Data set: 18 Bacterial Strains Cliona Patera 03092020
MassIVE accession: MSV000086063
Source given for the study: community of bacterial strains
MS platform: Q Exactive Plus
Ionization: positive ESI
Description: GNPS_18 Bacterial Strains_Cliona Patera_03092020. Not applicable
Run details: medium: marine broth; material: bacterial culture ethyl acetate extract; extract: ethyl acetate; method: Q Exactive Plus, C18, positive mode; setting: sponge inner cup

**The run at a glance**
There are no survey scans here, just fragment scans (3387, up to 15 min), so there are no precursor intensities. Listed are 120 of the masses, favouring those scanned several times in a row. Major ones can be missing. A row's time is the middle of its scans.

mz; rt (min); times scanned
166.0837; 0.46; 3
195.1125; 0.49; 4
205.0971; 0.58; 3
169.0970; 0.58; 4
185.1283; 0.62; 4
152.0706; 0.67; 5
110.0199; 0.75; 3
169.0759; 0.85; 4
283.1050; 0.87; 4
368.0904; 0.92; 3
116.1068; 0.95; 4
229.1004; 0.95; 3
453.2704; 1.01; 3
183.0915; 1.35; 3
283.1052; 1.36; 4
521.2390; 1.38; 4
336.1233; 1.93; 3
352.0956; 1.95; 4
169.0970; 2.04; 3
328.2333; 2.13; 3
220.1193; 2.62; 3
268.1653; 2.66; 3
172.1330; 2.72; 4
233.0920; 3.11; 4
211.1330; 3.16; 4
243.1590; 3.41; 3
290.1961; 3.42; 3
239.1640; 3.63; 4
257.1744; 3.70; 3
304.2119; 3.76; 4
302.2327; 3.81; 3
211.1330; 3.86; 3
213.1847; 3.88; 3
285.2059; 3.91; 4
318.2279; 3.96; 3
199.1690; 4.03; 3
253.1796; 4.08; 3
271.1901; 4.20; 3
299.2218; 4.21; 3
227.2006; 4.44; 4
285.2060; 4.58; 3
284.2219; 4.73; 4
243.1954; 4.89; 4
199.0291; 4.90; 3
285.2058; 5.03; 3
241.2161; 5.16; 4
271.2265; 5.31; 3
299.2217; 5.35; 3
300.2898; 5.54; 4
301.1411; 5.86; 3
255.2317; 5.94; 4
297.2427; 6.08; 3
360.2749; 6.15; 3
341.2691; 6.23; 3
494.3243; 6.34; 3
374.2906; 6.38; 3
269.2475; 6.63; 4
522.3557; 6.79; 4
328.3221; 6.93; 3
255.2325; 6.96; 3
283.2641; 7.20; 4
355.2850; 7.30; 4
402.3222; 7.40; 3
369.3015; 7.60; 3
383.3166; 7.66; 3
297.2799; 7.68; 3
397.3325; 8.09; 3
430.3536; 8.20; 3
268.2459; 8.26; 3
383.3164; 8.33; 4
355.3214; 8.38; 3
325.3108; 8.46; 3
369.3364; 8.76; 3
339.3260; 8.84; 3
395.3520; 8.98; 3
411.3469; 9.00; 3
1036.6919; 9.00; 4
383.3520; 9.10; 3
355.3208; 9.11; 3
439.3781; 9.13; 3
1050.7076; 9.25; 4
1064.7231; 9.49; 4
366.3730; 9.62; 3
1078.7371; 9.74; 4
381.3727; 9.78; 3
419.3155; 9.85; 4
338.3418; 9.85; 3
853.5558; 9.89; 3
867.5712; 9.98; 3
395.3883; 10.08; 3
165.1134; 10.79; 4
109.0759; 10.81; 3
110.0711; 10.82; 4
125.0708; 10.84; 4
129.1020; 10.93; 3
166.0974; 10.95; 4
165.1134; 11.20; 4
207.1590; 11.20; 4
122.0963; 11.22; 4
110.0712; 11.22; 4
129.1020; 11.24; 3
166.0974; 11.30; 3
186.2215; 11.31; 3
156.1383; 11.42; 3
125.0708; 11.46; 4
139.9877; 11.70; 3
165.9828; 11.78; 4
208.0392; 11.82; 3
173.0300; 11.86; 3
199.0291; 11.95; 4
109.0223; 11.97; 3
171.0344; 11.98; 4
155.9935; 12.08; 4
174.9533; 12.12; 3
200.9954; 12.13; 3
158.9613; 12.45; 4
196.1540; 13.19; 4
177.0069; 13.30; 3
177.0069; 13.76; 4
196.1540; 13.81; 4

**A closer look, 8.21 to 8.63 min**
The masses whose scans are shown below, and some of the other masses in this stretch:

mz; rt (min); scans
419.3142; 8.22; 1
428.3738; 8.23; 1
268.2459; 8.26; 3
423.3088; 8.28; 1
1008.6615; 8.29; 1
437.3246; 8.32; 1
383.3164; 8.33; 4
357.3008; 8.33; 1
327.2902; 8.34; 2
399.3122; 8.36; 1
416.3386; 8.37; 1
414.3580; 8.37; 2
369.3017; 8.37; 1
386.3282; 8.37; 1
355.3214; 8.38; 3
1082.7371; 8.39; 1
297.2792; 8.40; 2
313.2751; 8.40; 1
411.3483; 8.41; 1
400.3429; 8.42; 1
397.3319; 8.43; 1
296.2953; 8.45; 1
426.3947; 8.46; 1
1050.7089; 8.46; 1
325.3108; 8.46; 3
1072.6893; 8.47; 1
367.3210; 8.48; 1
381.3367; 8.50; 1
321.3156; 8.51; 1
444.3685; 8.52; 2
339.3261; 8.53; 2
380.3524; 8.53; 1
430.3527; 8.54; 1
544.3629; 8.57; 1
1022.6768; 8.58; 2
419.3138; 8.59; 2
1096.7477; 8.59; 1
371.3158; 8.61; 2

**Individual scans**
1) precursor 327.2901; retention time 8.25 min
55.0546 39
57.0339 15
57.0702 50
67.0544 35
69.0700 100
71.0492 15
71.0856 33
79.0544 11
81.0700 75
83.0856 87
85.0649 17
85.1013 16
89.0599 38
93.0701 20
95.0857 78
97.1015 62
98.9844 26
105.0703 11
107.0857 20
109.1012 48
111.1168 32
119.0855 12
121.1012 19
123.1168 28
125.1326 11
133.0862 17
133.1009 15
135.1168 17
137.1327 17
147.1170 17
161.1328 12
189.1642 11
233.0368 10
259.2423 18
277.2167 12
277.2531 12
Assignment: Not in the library, but it fragments like Methyl 12-hydroxyoctadecanoate (CCCCCCC(O)CCCCCCCCCCC(=O)OC) offset by +12.0000 = +C. (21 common, 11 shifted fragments) Ion C20H39O3+, neutral C20H38O3. The link is tentative.
Annotated peaks:
  277.2531: C19H33O+
  259.2423: C19H31+
  161.1328: C12H17+
  147.1170: C11H15+
  137.1327: C10H17+
  135.1168: C10H15+
  133.1009: C10H13+
  125.1326: C9H17+
  123.1168: C9H15+
  121.1012: C9H13+
  119.0855: C9H11+
  111.1168: C8H15+
  109.1012: C8H13+
  107.0857: C8H11+
  105.0703: C8H9+
  97.1015: C7H13+
  95.0857: C7H11+
  93.0701: C7H9+
  85.1013: C6H13+
  85.0649: C5H9O+
  83.0856: C6H11+
  81.0700: C6H9+
  79.0544: C6H7+
  71.0856: C5H11+
  71.0492: C4H7O+
  69.0700: C5H9+
  67.0544: C5H7+
  57.0702: C4H9+
  57.0339: C3H5O+
  55.0546: C4H7+

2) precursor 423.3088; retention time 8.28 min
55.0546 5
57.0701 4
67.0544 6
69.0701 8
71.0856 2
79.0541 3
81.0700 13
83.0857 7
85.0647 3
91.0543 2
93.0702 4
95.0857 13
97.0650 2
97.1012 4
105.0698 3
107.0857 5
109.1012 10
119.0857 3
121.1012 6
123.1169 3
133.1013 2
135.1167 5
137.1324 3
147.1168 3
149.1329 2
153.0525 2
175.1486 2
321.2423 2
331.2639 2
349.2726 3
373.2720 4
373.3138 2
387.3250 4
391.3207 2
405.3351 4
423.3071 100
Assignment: Best ion formula, uncertain: C23H44NaO5+.
Annotated peaks:
  423.3071: C23H44NaO5+ precursor
  331.2639: C22H35O2+
  321.2423: C20H33O3+
  175.1486: C13H19+
  153.0525: C6H10NaO3+
  149.1329: C11H17+
  147.1168: C11H15+
  137.1324: C10H17+
  135.1167: C10H15+
  133.1013: C10H13+
  123.1169: C9H15+
  121.1012: C9H13+
  119.0857: C9H11+
  109.1012: C8H13+
  107.0857: C8H11+
  105.0698: C8H9+
  97.1012: C7H13+
  97.0650: C6H9O+
  95.0857: C7H11+
  93.0702: C7H9+
  91.0543: C7H7+
  85.0647: C5H9O+
  83.0857: C6H11+
  81.0700: C6H9+
  79.0541: C6H7+
  71.0856: C5H11+
  69.0701: C5H9+
  67.0544: C5H7+
  57.0701: C4H9+
  55.0546: C4H7+

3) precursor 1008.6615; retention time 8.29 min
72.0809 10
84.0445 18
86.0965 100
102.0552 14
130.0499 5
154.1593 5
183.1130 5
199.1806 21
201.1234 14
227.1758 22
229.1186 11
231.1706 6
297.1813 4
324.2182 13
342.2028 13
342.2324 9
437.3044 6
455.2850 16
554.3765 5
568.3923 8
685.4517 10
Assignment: C51H90N7O13+; most likely C51H89N7O13 as [M+H]+. No structure assigned. Likely class: Peptidomimetics.
Annotated peaks:
  568.3923: C25H54N5O9+
  231.1706: C11H23N2O3+
  229.1186: C10H17N2O4+
  227.1758: C12H23N2O2+
  201.1234: C9H17N2O3+
  199.1806: C11H23N2O+
  183.1130: C9H15N2O2+
  154.1593: C10H20N+
  130.0499: C5H8NO3+
  102.0552: C4H8NO2+
  86.0965: C5H12N+
  84.0445: C4H6NO+
  72.0809: C4H10N+

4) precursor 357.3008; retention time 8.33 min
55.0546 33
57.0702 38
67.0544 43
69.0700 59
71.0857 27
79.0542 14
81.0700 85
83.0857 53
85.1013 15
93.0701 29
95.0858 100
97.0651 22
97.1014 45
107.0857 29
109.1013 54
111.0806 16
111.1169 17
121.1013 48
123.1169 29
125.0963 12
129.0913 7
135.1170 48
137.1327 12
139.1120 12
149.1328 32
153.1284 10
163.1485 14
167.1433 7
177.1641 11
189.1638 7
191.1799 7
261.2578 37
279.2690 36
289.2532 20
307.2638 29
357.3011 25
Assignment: Lipid MG 18:1 (C21H40O4, [M+H]+); chains and positions are not fixed.
Annotated peaks:
  357.3011: C21H41O4+ precursor
  307.2638: C20H35O2+
  289.2532: C20H33O+
  279.2690: C19H35O+ (C2H6O3 lost)
  261.2578: C19H33+
  191.1799: C14H23+
  189.1638: C14H21+
  177.1641: C13H21+
  167.1433: C11H19O+
  163.1485: C12H19+
  153.1284: C10H17O+
  149.1328: C11H17+
  139.1120: C9H15O+
  137.1327: C10H17+
  135.1170: C10H15+
  129.0913: C7H13O2+
  125.0963: C8H13O+
  123.1169: C9H15+
  121.1013: C9H13+
  111.1169: C8H15+
  111.0806: C7H11O+
  109.1013: C8H13+
  107.0857: C8H11+
  97.1014: C7H13+
  97.0651: C6H9O+
  95.0858: C7H11+
  93.0701: C7H9+
  85.1013: C6H13+
  83.0857: C6H11+
  81.0700: C6H9+
  79.0542: C6H7+
  71.0857: C5H11+
  69.0700: C5H9+
  67.0544: C5H7+
  57.0702: C4H9+
  55.0546: C4H7+

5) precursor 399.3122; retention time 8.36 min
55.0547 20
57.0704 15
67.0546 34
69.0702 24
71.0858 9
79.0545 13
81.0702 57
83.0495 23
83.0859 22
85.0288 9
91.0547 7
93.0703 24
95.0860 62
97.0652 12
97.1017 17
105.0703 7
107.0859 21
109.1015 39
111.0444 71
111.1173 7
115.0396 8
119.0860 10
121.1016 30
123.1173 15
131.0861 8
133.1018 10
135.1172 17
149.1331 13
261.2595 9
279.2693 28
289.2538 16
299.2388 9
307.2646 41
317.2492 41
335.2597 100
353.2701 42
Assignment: C23H43O5+; most likely C23H42O5 as [M+H]+. No structure assigned.
Structure candidates for C23H42O5 [M+H]+, most likely first:
  CCCCCCCCCCCCCCCC1(OC)C=CC(CC(=O)OC)OO1 0.43
  not listed 0.57
Annotated peaks:
  353.2701: C21H37O4+ (C2H6O lost)
  335.2597: C21H35O3+
  307.2646: C20H35O2+ (C3H8O3 lost)
  289.2538: C20H33O+
  279.2693: C19H35O+
  149.1331: C11H17+
  135.1172: C10H15+
  133.1018: C10H13+
  131.0861: C10H11+
  123.1173: C9H15+
  121.1016: C9H13+
  119.0860: C9H11+
  115.0396: C5H7O3+
  111.1173: C8H15+
  111.0444: C6H7O2+
  109.1015: C8H13+
  107.0859: C8H11+
  105.0703: C8H9+
  97.1017: C7H13+
  97.0652: C6H9O+
  95.0860: C7H11+
  93.0703: C7H9+
  91.0547: C7H7+
  85.0288: C4H5O2+
  83.0859: C6H11+
  83.0495: C5H7O+
  81.0702: C6H9+
  79.0545: C6H7+
  71.0858: C5H11+
  69.0702: C5H9+
  67.0546: C5H7+
  57.0704: C4H9+
  55.0547: C4H7+

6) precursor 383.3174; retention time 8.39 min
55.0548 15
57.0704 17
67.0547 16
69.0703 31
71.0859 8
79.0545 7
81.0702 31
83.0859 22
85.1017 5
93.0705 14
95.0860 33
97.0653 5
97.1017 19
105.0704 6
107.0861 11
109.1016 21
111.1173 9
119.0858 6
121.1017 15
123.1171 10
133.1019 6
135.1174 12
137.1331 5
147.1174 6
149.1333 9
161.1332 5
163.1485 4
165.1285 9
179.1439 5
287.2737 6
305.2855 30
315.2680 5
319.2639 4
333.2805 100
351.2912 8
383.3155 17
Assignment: C23H43O4+; most likely C23H42O4 as [M+H]+. No structure assigned.
Annotated peaks:
  383.3155: C23H43O4+ precursor
  319.2639: C21H35O2+
  315.2680: C22H35O+
  287.2737: C21H35+
  179.1439: C12H19O+
  163.1485: C12H19+
  161.1332: C12H17+
  149.1333: C11H17+
  147.1174: C11H15+
  137.1331: C10H17+
  135.1174: C10H15+
  133.1019: C10H13+
  123.1171: C9H15+
  121.1017: C9H13+
  119.0858: C9H11+
  111.1173: C8H15+
  109.1016: C8H13+
  107.0861: C8H11+
  105.0704: C8H9+
  97.1017: C7H13+
  97.0653: C6H9O+
  95.0860: C7H11+
  93.0705: C7H9+
  85.1017: C6H13+
  83.0859: C6H11+
  81.0702: C6H9+
  79.0545: C6H7+
  71.0859: C5H11+
  69.0703: C5H9+
  67.0547: C5H7+
  57.0704: C4H9+
  55.0548: C4H7+

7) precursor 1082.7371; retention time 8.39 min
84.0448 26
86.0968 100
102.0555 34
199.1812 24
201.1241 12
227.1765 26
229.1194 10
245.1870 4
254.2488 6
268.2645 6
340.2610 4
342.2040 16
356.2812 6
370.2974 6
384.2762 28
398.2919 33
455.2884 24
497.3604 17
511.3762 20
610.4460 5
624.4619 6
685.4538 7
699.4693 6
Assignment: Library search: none. No formula scored well. Fragments with one fitting formula: 102.0555 C4H8NO2+, 86.0968 C5H12N+, 84.0448 C4H6NO+. Often a marker: 86.0968 (leucine or isoleucine immonium), 84.0448 (glutamate or glutamine fragment); isomers are possible.

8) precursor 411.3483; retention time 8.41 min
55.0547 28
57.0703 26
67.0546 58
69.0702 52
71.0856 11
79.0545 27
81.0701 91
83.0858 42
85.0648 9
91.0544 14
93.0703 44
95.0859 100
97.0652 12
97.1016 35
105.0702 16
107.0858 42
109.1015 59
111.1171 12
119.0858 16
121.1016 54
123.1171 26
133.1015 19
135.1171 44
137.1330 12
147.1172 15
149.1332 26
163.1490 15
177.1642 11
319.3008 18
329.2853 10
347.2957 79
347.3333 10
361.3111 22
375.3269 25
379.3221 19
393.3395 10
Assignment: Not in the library, but it fragments like MG 24:1 offset by -30.0470 = -C2H6. (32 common, 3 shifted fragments) Likely C25H46O4, observed as [M+H]+. The link is tentative.
Annotated peaks:
  177.1642: C13H21+
  163.1490: C12H19+
  149.1332: C11H17+
  147.1172: C11H15+
  137.1330: C10H17+
  135.1171: C10H15+
  133.1015: C10H13+
  123.1171: C9H15+
  121.1016: C9H13+
  119.0858: C9H11+
  111.1171: C8H15+
  109.1015: C8H13+
  107.0858: C8H11+
  105.0702: C8H9+
  97.1016: C7H13+
  97.0652: C6H9O+
  95.0859: C7H11+
  93.0703: C7H9+
  91.0544: C7H7+
  85.0648: C5H9O+
  83.0858: C6H11+
  81.0701: C6H9+
  79.0545: C6H7+
  71.0856: C5H11+
  69.0702: C5H9+
  67.0546: C5H7+
  57.0703: C4H9+
  55.0547: C4H7+

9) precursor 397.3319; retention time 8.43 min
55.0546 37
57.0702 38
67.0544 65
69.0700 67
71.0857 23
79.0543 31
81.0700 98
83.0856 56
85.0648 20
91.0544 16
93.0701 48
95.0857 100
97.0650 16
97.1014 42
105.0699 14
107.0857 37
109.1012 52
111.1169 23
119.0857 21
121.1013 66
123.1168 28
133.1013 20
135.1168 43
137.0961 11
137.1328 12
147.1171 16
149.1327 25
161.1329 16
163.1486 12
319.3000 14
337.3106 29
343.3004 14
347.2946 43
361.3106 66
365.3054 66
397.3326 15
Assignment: C24H45O4+; most likely C24H44O4 as [M+H]+. No structure assigned. Likely class: Fatty Acyls.
Structure candidates for C24H44O4 [M+H]+, most likely first:
  dimethyl (E)-docos-11-enedioate, COC(=O)CCCCCCCCCC=CCCCCCCCCCC(=O)OC 0.44
  not listed 0.56
Annotated peaks:
  397.3326: C24H45O4+ precursor
  365.3054: C23H41O3+ (CH4O lost)
  361.3106: C24H41O2+ (2 H2O lost)
  347.2946: C23H39O2+
  343.3004: C24H39O+ (3 H2O lost)
  337.3106: C22H41O2+ (C2H4O2 lost)
  319.3000: C22H39O+ (C2H6O3 lost)
  163.1486: C12H19+
  161.1329: C12H17+
  149.1327: C11H17+
  147.1171: C11H15+
  137.1328: C10H17+
  137.0961: C9H13O+
  135.1168: C10H15+
  133.1013: C10H13+
  123.1168: C9H15+
  121.1013: C9H13+
  119.0857: C9H11+
  111.1169: C8H15+
  109.1012: C8H13+
  107.0857: C8H11+
  105.0699: C8H9+
  97.1014: C7H13+
  97.0650: C6H9O+
  95.0857: C7H11+
  93.0701: C7H9+
  91.0544: C7H7+
  85.0648: C5H9O+
  83.0856: C6H11+
  81.0700: C6H9+
  79.0543: C6H7+
  71.0857: C5H11+
  69.0700: C5H9+
  67.0544: C5H7+
  57.0702: C4H9+
  55.0546: C4H7+

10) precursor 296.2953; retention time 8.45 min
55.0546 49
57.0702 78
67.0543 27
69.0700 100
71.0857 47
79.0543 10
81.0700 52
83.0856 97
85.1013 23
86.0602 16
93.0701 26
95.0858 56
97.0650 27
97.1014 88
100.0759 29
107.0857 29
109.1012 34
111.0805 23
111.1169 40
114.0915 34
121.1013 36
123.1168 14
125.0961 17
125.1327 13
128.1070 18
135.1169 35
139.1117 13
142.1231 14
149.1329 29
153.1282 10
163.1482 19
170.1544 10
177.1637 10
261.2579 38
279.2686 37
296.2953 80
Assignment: Level 3: related to FA 22:1 amide, with -C3H6 (-42.0470 Da). 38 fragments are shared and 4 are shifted. Ion C19H38NO+, neutral C19H37NO. Likely change: C3H6 fewer (shorter chain).
Annotated peaks:
  296.2953: C19H38NO+ precursor
  279.2686: C19H35O+ (NH3 lost)
  261.2579: C19H33+ (H2O + NH3 lost)
  170.1544: C10H20NO+
  149.1329: C11H17+
  142.1231: C8H16NO+
  139.1117: C9H15O+
  135.1169: C10H15+
  128.1070: C7H14NO+
  125.1327: C9H17+
  125.0961: C8H13O+
  123.1168: C9H15+
  121.1013: C9H13+
  114.0915: C6H12NO+
  111.1169: C8H15+
  111.0805: C7H11O+
  109.1012: C8H13+
  107.0857: C8H11+
  100.0759: C5H10NO+
  97.1014: C7H13+
  97.0650: C6H9O+
  95.0858: C7H11+
  93.0701: C7H9+
  86.0602: C4H8NO+
  85.1013: C6H13+
  83.0856: C6H11+
  81.0700: C6H9+
  79.0543: C6H7+
  71.0857: C5H11+
  69.0700: C5H9+
  67.0543: C5H7+
  57.0702: C4H9+
  55.0546: C4H7+

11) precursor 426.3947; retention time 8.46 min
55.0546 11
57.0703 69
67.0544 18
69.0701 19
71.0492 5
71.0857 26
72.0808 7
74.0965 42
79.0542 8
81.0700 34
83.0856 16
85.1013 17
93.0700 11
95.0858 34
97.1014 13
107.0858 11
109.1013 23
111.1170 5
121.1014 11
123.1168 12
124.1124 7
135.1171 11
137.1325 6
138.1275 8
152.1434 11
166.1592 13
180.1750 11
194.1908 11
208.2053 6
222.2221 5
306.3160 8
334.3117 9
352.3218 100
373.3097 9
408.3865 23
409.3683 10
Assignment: C26H52NO3+; most likely C26H51NO3 as [M+H]+. No structure assigned.
Structure candidates for C26H51NO3 [M+H]+, most likely first:
  CCCCNC(=O)CCCCCCCCCCCCCCCCCCCCC(=O)O (in silico) 0.20
  not listed 0.80
Annotated peaks:
  409.3683: C26H49O3+ (NH3 lost)
  352.3218: C22H42NO2+ (C4H10O lost)
  306.3160: C21H40N+
  222.2221: C15H28N+
  208.2053: C14H26N+
  194.1908: C13H24N+
  180.1750: C12H22N+
  166.1592: C11H20N+
  152.1434: C10H18N+
  138.1275: C9H16N+
  137.1325: C10H17+
  135.1171: C10H15+
  124.1124: C8H14N+
  123.1168: C9H15+
  121.1014: C9H13+
  111.1170: C8H15+
  109.1013: C8H13+
  107.0858: C8H11+
  97.1014: C7H13+
  95.0858: C7H11+
  93.0700: C7H9+
  85.1013: C6H13+
  83.0856: C6H11+
  81.0700: C6H9+
  79.0542: C6H7+
  74.0965: C4H12N+
  72.0808: C4H10N+
  71.0857: C5H11+
  71.0492: C4H7O+
  69.0701: C5H9+
  67.0544: C5H7+
  57.0703: C4H9+
  55.0546: C4H7+

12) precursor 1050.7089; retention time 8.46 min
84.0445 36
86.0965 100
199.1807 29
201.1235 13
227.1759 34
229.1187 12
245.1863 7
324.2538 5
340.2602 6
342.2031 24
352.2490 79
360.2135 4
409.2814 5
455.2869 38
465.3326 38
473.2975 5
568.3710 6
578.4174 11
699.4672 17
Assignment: C54H96N7O13+; most likely C54H95N7O13 as [M+H]+. No structure assigned. Likely class: Peptidomimetics.
Structure candidates for C54H95N7O13 [M+H]+, most likely first:
  CC(C)CCCCCCCCCC1CC(=O)NC(CCC(=O)O)C(=O)NC(CC(C)C)C(=O)NC(CC(C)C)C(=O)NC(CC(C)C)C(=O)NC(CC(=O)O)C(=O)NC(CC(C)C)C(=O)NC(CC(C)C)C(=O)O1 (in silico) 0.19
  [Ile4,7]Surfactin, CCCCCCCCCCCCC1CC(=O)NC(CCC(=O)O)C(=O)NC(CC(C)C)C(=O)NC(CC(C)C)C(=O)NC(C(C)CC)C(=O)NC(CC(=O)O)C(=O)NC(CC(C)C)C(=O)NC(C(C)CC)C(=O)O1 0.03
  not listed 0.78
Annotated peaks:
  340.2602: C18H34N3O3+
  324.2538: C19H34NO3+
  245.1863: C12H25N2O3+
  227.1759: C12H23N2O2+
  201.1235: C9H17N2O3+
  199.1807: C11H23N2O+
  86.0965: C5H12N+
  84.0445: C4H6NO+

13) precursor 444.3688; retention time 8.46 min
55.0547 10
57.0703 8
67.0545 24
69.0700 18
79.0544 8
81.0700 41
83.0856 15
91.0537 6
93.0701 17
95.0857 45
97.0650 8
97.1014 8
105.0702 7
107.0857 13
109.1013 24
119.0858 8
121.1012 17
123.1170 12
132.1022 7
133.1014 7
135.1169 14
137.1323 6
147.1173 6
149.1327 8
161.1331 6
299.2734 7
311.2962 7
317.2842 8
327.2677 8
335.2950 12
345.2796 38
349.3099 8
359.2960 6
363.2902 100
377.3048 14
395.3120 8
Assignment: The ion is C25H50NO5+. Likely class: Fatty Acyls.
Annotated peaks:
  377.3048: C24H41O3+
  363.2902: C23H39O3+
  359.2960: C24H39O2+
  349.3099: C23H41O2+
  345.2796: C23H37O2+
  335.2950: C22H39O2+
  327.2677: C23H35O+
  317.2842: C22H37O+
  299.2734: C22H35+
  161.1331: C12H17+
  149.1327: C11H17+
  147.1173: C11H15+
  137.1323: C10H17+
  135.1169: C10H15+
  133.1014: C10H13+
  123.1170: C9H15+
  121.1012: C9H13+
  119.0858: C9H11+
  109.1013: C8H13+
  107.0857: C8H11+
  105.0702: C8H9+
  97.1014: C7H13+
  97.0650: C6H9O+
  95.0857: C7H11+
  93.0701: C7H9+
  91.0537: C7H7+
  83.0856: C6H11+
  81.0700: C6H9+
  79.0544: C6H7+
  69.0700: C5H9+
  67.0545: C5H7+
  57.0703: C4H9+
  55.0547: C4H7+

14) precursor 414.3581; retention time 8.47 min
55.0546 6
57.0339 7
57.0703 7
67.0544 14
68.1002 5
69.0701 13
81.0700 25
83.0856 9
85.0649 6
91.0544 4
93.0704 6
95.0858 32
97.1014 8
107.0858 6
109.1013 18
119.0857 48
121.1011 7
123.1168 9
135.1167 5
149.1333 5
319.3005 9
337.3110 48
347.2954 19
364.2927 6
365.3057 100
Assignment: Appears at about the same time as scan 9, and together they fit one molecule, C24H44O4, as [M+H]+ there and [M+NH4]+ here. So this ion is probably C24H48NO4+.
Annotated peaks:
  365.3057: C23H41O3+
  347.2954: C23H39O2+
  337.3110: C22H41O2+ (C2H7NO2 lost)
  319.3005: C22H39O+
  149.1333: C11H17+
  135.1167: C10H15+
  123.1168: C9H15+
  121.1011: C9H13+
  119.0857: C9H11+
  109.1013: C8H13+
  107.0858: C8H11+
  97.1014: C7H13+
  95.0858: C7H11+
  93.0704: C7H9+
  91.0544: C7H7+
  85.0649: C5H9O+
  83.0856: C6H11+
  81.0700: C6H9+
  69.0701: C5H9+
  67.0544: C5H7+
  57.0703: C4H9+
  57.0339: C3H5O+
  55.0546: C4H7+

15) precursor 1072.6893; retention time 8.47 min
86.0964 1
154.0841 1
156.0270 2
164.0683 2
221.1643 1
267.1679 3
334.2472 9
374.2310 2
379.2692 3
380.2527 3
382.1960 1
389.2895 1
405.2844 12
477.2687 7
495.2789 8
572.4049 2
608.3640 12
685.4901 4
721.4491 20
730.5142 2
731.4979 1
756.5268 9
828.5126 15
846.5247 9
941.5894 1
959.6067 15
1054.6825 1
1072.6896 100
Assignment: Comes out with scan 12, and together they fit one molecule, C54H95N7O13, as [M+H]+ there and [M+Na]+ here. Tentatively CC(C)CCCCCCCCCCC1CC(O)=NC(CCC(=O)O)C(O)=NC(CC(C)C)C(O)=NC(CC(C)C)C(O)=NC(CC(C)C)C(O)=NC(CC(=O)O)C(O)=NC(CC(C)C)C(O)=NC(C(C)C)C(=O)O1 or a related isomer (C54H95N7O13, [M+Na]+). Likely class: Peptidomimetics.
Annotated peaks:
  1072.6896: C54H95N7NaO13+ precursor
  1054.6825: C54H93N7NaO12+ (H2O lost)
  941.5894: C48H82N6NaO11+
  846.5247: C44H72N5O11+
  334.2472: C17H33N3NaO2+
  267.1679: C12H24N2NaO3+
  221.1643: C13H21N2O+
  86.0964: C5H12N+

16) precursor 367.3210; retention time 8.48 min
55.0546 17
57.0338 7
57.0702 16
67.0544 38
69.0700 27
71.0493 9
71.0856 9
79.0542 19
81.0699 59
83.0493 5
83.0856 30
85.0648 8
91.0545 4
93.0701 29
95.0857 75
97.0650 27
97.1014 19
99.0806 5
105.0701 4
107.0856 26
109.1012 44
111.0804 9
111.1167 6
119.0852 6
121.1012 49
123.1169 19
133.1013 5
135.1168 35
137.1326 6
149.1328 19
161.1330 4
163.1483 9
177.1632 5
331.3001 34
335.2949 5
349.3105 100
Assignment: Level 3: related to FA 22:1, with +CO (+27.9949 Da). 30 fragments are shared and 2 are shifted. Likely C23H42O3, observed as [M+H]+. The scaffold is a hypothesis.
Annotated peaks:
  349.3105: C23H41O2+ (H2O lost)
  331.3001: C23H39O+ (2 H2O lost)
  177.1632: C13H21+
  163.1483: C12H19+
  149.1328: C11H17+
  137.1326: C10H17+
  135.1168: C10H15+
  123.1169: C9H15+
  121.1012: C9H13+
  111.1167: C8H15+
  111.0804: C7H11O+
  109.1012: C8H13+
  107.0856: C8H11+
  99.0806: C6H11O+
  97.1014: C7H13+
  97.0650: C6H9O+
  95.0857: C7H11+
  93.0701: C7H9+
  85.0648: C5H9O+
  83.0856: C6H11+
  83.0493: C5H7O+
  81.0699: C6H9+
  79.0542: C6H7+
  71.0856: C5H11+
  71.0493: C4H7O+
  69.0700: C5H9+
  67.0544: C5H7+
  57.0702: C4H9+
  57.0338: C3H5O+
  55.0546: C4H7+

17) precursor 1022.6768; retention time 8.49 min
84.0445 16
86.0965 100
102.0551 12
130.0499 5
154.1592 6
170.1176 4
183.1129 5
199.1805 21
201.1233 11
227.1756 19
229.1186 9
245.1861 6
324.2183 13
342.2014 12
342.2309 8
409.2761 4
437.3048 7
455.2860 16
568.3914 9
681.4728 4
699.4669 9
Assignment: Level 3: related to the [M+H]+ ion of Surfactin A, CC(C)CCCCCCCC1CC(=O)NC(CCC(=O)O)C(=O)NC(CC(C)C)C(=O)NC(CC(C)C)C(=O)NC(C(C)C)C(=O)NC(CC(=O)O)C(=O)NC(CC(C)C)C(=O)NC(CC(C)C)C(=O)O1, with +CH2 (+14.0157 Da). (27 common, 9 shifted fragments) That gives C52H91N7O13 ([M+H]+). Most simply one more CH2 (methylated form or homolog), position undetermined. The scaffold is a hypothesis.
Annotated peaks:
  568.3914: C25H54N5O9+
  437.3048: C29H41O3+
  245.1861: C12H25N2O3+
  229.1186: C10H17N2O4+
  227.1756: C12H23N2O2+
  201.1233: C9H17N2O3+
  199.1805: C11H23N2O+
  183.1129: C9H15N2O2+
  170.1176: C9H16NO2+
  154.1592: C10H20N+
  130.0499: C5H8NO3+
  102.0551: C4H8NO2+
  86.0965: C5H12N+
  84.0445: C4H6NO+

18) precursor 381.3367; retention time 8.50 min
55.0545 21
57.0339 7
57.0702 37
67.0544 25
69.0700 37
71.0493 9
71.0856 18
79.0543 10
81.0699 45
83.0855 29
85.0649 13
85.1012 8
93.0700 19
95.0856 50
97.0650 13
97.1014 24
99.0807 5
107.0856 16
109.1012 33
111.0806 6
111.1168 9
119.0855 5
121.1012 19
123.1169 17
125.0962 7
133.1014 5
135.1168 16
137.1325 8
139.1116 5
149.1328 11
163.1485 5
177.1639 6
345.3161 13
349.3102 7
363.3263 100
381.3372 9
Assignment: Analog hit: FA 22:1 | [M+H]+ | delta +42.0106 | +C2H2O. (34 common, 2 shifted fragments) Formula C24H44O3, [M+H]+. The formula is firmer than the structure.
Annotated peaks:
  381.3372: C24H45O3+ precursor
  363.3263: C24H43O2+ (H2O lost)
  345.3161: C24H41O+ (2 H2O lost)
  177.1639: C13H21+
  163.1485: C12H19+
  149.1328: C11H17+
  139.1116: C9H15O+
  137.1325: C10H17+
  135.1168: C10H15+
  125.0962: C8H13O+
  123.1169: C9H15+
  121.1012: C9H13+
  111.1168: C8H15+
  111.0806: C7H11O+
  109.1012: C8H13+
  107.0856: C8H11+
  99.0807: C6H11O+
  97.1014: C7H13+
  97.0650: C6H9O+
  95.0856: C7H11+
  93.0700: C7H9+
  85.1012: C6H13+
  85.0649: C5H9O+
  83.0855: C6H11+
  81.0699: C6H9+
  79.0543: C6H7+
  71.0856: C5H11+
  71.0493: C4H7O+
  69.0700: C5H9+
  67.0544: C5H7+
  57.0702: C4H9+
  57.0339: C3H5O+
  55.0545: C4H7+

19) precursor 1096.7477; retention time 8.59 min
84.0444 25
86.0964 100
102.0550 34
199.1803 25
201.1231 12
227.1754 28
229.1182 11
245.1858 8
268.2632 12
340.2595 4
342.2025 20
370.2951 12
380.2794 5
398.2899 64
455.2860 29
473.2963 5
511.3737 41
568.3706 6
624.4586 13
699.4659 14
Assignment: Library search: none. No formula scored well. Fragments with one fitting formula: 102.0550 C4H8NO2+, 86.0964 C5H12N+, 84.0444 C4H6NO+. Often a marker: 86.0964 (leucine or isoleucine immonium), 84.0444 (glutamate or glutamine fragment); isomers are possible.

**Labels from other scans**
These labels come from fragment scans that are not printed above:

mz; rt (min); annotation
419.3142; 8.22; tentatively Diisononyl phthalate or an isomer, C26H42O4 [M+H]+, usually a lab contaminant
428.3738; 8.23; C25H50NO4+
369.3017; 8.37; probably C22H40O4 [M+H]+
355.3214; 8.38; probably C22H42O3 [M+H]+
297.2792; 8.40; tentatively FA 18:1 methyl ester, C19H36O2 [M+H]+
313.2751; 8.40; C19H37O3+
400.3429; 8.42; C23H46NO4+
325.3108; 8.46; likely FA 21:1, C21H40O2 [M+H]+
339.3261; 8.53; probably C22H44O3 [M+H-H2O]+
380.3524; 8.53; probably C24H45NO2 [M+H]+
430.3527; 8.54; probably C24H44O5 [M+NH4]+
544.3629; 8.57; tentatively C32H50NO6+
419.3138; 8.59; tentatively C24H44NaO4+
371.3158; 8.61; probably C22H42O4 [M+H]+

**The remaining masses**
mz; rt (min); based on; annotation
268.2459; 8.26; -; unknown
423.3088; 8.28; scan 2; tentatively C23H44NaO5+
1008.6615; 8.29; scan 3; probably C51H89N7O13 [M+H]+
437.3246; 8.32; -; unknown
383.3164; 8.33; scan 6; probably C23H42O4 [M+H]+
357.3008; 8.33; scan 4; MG 18:1, C21H40O4 [M+H]+
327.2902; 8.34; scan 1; C20H39O3+
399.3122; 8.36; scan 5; probably C23H42O5 [M+H]+
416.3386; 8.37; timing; probably [M+NH4]+ of the molecule that gives 399.3122 (C23H42O5)
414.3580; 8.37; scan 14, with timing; probably [M+NH4]+ of the molecule that gives 397.3319 (C24H44O4)
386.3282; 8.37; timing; probably [M+NH4]+ of the molecule that gives 369.3017 (C22H40O4)
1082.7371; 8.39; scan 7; unknown
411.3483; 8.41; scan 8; probably C25H46O4 [M+H]+
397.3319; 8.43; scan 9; probably C24H44O4 [M+H]+
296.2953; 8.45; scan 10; C19H38NO+
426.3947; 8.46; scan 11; probably C26H51NO3 [M+H]+
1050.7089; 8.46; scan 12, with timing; probably [M+H]+ of the molecule that gives 1072.6893 (C54H95N7O13)
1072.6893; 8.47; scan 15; tentatively CC(C)CCCCCCCCCCC1CC(O)=NC(CCC(=O)O)C(O)=NC(CC(C)C)C(O)=NC(CC(C)C)C(O)=NC(CC(C)C)C(O)=NC(CC(=O)O)C(O)=NC(CC(C)C)C(O)=NC(C(C)C)C(=O)O1 or an isomer, C54H95N7O13 [M+Na]+
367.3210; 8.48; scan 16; probably C23H42O3 [M+H]+
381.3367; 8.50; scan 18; probably C24H44O3 [M+H]+
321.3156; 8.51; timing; probably [M+H-2H2O]+ of the molecule that gives 339.3261 (C22H44O3)
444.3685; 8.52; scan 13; C25H50NO5+
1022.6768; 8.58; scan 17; probably C52H91N7O13 [M+H]+
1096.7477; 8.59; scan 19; unknown

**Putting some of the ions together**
- At 8.36 min, 2 masses probably come from one molecule, C23H42O5: 399.3122 [M+H]+ and 416.3386 [M+NH4]+.
- At 8.37 min, 2 masses probably come from one molecule, C22H40O4: 369.3017 [M+H]+ and 386.3282 [M+NH4]+.
- At 8.43 min, 2 masses probably come from one molecule, C24H44O4: 397.3319 [M+H]+ and 414.3580 [M+NH4]+.
- At 8.47 min, 2 masses probably come from one molecule, tentatively CC(C)CCCCCCCCCCC1CC(O)=NC(CCC(=O)O)C(O)=NC(CC(C)C)C(O)=NC(CC(C)C)C(O)=NC(CC(C)C)C(O)=NC(CC(=O)O)C(O)=NC(CC(C)C)C(O)=NC(C(C)C)C(=O)O1 or an isomer (C54H95N7O13): 1072.6893 [M+Na]+ and 1050.7089 [M+H]+.
- At 8.53 min, 2 masses probably come from one molecule, C22H44O3: 339.3261 [M+H-H2O]+ and 321.3156 [M+H-2H2O]+.